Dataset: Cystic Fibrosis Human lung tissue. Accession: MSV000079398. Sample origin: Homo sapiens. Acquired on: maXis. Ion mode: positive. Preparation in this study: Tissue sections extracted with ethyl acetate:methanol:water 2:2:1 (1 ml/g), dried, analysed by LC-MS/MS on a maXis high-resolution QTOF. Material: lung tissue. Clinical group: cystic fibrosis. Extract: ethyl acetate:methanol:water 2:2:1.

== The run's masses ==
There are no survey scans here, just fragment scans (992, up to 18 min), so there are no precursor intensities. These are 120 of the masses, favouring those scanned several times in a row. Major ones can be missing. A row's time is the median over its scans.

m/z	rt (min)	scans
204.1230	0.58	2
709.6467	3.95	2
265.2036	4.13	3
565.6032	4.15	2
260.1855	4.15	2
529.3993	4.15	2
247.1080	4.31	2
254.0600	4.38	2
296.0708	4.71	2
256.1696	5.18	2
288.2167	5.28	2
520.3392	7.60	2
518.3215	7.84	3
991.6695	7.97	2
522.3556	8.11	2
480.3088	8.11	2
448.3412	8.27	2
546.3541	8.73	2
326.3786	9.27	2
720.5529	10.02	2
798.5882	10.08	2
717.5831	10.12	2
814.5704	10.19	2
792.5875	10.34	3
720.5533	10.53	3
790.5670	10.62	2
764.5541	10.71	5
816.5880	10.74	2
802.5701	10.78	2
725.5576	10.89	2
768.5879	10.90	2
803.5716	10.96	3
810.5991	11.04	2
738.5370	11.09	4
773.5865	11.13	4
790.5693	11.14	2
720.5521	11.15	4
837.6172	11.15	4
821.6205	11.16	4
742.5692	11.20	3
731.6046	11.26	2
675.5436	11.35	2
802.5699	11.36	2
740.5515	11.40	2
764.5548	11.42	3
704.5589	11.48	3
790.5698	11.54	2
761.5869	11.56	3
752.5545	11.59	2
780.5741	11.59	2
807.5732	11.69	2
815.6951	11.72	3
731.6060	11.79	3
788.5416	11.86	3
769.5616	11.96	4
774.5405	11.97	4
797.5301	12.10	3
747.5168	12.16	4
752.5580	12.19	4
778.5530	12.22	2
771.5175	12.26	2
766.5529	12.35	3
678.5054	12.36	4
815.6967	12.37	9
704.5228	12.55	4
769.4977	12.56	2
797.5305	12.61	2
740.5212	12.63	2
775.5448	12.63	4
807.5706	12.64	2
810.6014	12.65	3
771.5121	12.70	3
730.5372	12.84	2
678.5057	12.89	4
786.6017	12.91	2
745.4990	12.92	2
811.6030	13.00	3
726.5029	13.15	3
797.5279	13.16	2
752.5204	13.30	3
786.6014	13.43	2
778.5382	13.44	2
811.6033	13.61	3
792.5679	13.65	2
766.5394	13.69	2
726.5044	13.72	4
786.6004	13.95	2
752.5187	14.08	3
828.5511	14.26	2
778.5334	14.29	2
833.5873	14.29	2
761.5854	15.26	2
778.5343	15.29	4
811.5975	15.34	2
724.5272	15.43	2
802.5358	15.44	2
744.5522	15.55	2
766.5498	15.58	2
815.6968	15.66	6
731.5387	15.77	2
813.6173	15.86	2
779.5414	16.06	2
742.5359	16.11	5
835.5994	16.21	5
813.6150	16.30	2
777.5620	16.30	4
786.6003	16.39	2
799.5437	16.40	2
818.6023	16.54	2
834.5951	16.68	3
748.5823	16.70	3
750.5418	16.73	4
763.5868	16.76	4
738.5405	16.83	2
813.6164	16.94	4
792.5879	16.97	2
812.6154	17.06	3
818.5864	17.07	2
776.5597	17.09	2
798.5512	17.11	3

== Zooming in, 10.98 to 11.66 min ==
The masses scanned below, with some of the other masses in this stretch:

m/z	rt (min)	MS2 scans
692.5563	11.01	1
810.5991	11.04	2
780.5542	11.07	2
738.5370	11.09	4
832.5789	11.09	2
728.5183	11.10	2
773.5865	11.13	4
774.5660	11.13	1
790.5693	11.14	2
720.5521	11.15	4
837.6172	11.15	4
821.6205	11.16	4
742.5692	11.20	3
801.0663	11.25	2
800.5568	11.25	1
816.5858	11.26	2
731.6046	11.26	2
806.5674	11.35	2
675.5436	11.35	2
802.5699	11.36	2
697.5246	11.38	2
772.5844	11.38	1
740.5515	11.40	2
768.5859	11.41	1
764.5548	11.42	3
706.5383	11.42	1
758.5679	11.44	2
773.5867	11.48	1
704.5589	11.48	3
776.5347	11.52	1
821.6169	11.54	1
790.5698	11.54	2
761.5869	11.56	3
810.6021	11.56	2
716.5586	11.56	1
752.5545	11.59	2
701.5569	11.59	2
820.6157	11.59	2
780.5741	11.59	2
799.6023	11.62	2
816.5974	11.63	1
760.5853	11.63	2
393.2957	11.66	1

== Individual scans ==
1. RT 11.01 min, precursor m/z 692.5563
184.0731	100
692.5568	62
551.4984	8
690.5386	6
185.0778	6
Probably PC O-30:0, C38H78NO7P, as [M+H]+. (p = 0.88)

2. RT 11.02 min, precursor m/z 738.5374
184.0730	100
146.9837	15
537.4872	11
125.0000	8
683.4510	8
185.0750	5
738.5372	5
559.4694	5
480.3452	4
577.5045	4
Probably PC O-34:5, C42H76NO7P, as [M+H]+. This scan alone may not settle the call. (p = 0.77).
Peak formulas, by exact mass:
  480.3452: C24H51NO6P+
  537.4872: C34H65O4+
  559.4694: C36H63O4+ (loss of C6H14NO3P)
  738.5372: precursor

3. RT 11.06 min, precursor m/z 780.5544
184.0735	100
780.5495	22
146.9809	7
Tentative composition C42H80NNaO8P+. Another ion of the same compound would help confirm this. (p = 0.90)

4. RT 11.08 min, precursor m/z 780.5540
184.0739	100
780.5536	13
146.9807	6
The ion is C42H80NNaO8P+. Another ion of the same compound would help confirm this. (p = 0.93)

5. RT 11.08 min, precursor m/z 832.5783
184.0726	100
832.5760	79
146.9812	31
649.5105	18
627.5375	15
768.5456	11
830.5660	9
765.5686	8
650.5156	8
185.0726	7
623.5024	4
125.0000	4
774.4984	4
Tentative composition C46H84NNaO8P+. (p = 0.61).
Peak formulas, by exact mass:
  768.5456: C41H80NNaO8P+ (loss of C5H4)
  774.4984: C42H74NNaO8P+ (loss of C4H10)
  832.5760: precursor

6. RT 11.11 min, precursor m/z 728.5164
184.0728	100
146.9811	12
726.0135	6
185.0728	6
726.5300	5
Tentative composition C40H75NO8P+. This scan alone may not settle the call. (p = 0.58)

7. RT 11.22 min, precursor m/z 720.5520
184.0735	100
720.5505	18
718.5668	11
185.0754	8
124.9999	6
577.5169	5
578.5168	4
Level 3: PC 31:0 | C39H78NO8P | [M+H]+. Only the total of carbons and double bonds is known.
Peak formulas, by exact mass:
  577.5169: C37H69O4+
  720.5505: precursor

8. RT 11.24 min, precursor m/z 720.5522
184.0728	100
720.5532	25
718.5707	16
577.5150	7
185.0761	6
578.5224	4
[M+H]+ of PC 31:0, C39H78NO8P (rule-based lipid annotation). Only the total of carbons and double bonds is known.
Peak formulas, by exact mass:
  577.5150: C37H69O4+
  578.5224: C33H73NO4P+ (loss of C6H6O4)
  720.5532: precursor

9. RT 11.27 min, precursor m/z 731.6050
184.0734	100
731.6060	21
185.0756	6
Level 3: SM 36:1;O2 | C41H83N2O6P | [M+H]+.

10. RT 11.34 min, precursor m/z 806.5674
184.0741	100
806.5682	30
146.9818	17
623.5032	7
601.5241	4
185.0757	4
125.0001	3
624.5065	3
C46H81NO8P+; most likely C46H80NO8P as [M+H]+. No structure assigned. (p = 0.94) Likely class: Glycerophospholipids.

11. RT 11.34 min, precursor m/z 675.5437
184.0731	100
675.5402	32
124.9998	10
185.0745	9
C37H76N2O6P+; most likely C37H75N2O6P as [M+H]+. No structure assigned. (p = 0.98)

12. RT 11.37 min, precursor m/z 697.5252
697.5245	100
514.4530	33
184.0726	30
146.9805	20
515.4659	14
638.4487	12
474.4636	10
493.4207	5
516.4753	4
Comes out with scan 11, and together they fit one molecule, C37H75N2O6P, as [M+H]+ there and [M+Na]+ here. The ion is then C37H75N2NaO6P+.
Peak formulas, by exact mass:
  638.4487: C34H66NNaO6P+ (loss of C3H9N)
  697.5245: precursor

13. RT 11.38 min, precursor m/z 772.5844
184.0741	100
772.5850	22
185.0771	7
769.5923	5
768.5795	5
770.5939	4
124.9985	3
The ion is C43H83NO8P+. (p = 1.00)

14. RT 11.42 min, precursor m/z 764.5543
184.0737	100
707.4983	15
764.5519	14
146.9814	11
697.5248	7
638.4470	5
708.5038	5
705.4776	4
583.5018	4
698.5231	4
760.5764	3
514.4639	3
Tentative composition C42H80NNaO7P+. (p = 0.64).
Peak formulas, by exact mass:
  638.4470: C34H66NNaO6P+ (loss of C8H14O)
  705.4776: C39H71NaO7P+ (loss of C3H9N)
  707.4983: C39H73NaO7P+ (loss of C3H7N)
  764.5519: precursor

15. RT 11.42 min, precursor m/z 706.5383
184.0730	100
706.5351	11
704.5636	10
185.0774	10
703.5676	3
PC 30:0, C38H76NO8P, [M+H]+; phosphatidylcholine by its class-specific fragments.

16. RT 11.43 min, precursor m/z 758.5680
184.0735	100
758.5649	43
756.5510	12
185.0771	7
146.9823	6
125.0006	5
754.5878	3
C42H81NO8P+; most likely C42H80NO8P as [M+H]+. No structure assigned. (p = 0.95) Likely class: Glycerophospholipids.

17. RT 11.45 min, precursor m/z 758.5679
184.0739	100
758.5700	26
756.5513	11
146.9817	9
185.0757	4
C42H81NO8P+; most likely C42H80NO8P as [M+H]+. No structure assigned. (p = 0.95)

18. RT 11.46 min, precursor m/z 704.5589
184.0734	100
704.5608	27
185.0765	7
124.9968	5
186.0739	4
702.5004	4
Lipid: PC O-31:1 (C39H78NO7P, [M+H]+).

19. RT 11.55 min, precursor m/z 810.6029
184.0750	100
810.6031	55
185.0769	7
C46H85NO8P+; most likely C46H84NO8P as [M+H]+. No structure assigned. (p = 0.97)

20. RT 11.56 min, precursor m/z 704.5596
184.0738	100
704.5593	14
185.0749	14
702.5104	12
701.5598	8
C39H79NO7P+; most likely C39H78NO7P as [M+H]+. No structure assigned. (p = 0.96) Likely class: Glycerophospholipids.

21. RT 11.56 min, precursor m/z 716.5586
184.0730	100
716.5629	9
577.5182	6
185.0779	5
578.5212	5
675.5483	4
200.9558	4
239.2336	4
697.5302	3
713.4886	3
Lipid: PC O-32:2 (C40H78NO7P, [M+H]+). Sum composition; the individual chains are not resolved.
Peak formulas, by exact mass:
  577.5182: C37H69O4+ (loss of C3H10NO3P)
  716.5629: precursor

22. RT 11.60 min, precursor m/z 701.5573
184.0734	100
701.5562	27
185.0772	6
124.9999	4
Lipid: SM 34:2;O2 (C39H77N2O6P, [M+H]+). Sum composition; the individual chains are not resolved.

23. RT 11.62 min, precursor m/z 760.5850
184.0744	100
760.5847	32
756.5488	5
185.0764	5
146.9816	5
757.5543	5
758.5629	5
C42H83NO8P+; most likely C42H82NO8P as [M+H]+. No structure assigned. (p = 0.96)

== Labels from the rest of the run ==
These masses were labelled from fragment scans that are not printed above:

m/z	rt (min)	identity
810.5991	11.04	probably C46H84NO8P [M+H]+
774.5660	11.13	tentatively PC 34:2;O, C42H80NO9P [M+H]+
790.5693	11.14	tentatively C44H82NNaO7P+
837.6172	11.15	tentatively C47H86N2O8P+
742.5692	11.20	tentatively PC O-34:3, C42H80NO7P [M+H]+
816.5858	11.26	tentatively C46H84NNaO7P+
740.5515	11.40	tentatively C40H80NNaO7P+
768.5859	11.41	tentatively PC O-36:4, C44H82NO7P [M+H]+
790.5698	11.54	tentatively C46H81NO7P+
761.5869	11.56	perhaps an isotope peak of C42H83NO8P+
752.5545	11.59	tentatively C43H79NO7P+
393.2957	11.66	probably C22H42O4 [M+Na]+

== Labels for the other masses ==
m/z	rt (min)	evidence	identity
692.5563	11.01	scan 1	likely PC O-30:0, C38H78NO7P [M+H]+
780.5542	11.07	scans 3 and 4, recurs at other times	tentatively C42H80NNaO8P+ (perhaps background, or a peak's tail)
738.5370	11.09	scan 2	likely PC O-34:5, C42H76NO7P [M+H]+
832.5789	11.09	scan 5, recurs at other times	tentatively C46H84NNaO8P+ (perhaps background, or a peak's tail)
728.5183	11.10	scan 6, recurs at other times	tentatively C40H75NO8P+ (perhaps background, or a peak's tail)
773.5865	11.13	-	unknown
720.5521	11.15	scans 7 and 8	PC 31:0, C39H78NO8P [M+H]+
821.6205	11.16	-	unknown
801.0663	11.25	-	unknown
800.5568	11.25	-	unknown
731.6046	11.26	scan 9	SM 36:1;O2, C41H83N2O6P [M+H]+
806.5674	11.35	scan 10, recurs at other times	probably C46H80NO8P [M+H]+ (perhaps background, or a peak's tail)
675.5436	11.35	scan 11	probably C37H75N2O6P [M+H]+
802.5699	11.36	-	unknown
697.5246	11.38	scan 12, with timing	probably [M+Na]+ of the molecule that gives 675.5436 (C37H75N2O6P)
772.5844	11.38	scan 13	C43H83NO8P+
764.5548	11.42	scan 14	tentatively C42H80NNaO7P+
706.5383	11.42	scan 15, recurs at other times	PC 30:0, C38H76NO8P [M+H]+ (perhaps background, or a peak's tail)
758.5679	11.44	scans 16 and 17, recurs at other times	probably C42H80NO8P [M+H]+ (perhaps background, or a peak's tail)
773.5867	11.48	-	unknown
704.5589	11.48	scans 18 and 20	PC O-31:1, C39H78NO7P [M+H]+
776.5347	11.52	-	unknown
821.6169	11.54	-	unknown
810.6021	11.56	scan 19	probably C46H84NO8P [M+H]+
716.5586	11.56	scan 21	PC O-32:2, C40H78NO7P [M+H]+
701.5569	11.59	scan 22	SM 34:2;O2, C39H77N2O6P [M+H]+
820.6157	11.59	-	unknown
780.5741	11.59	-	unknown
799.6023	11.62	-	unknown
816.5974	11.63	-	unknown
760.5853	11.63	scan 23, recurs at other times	probably C42H82NO8P [M+H]+ (perhaps background, or a peak's tail)

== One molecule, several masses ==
- At 11.35 min, 2 masses probably come from one molecule, C37H75N2O6P: 675.5436 [M+H]+ and 697.5246 [M+Na]+.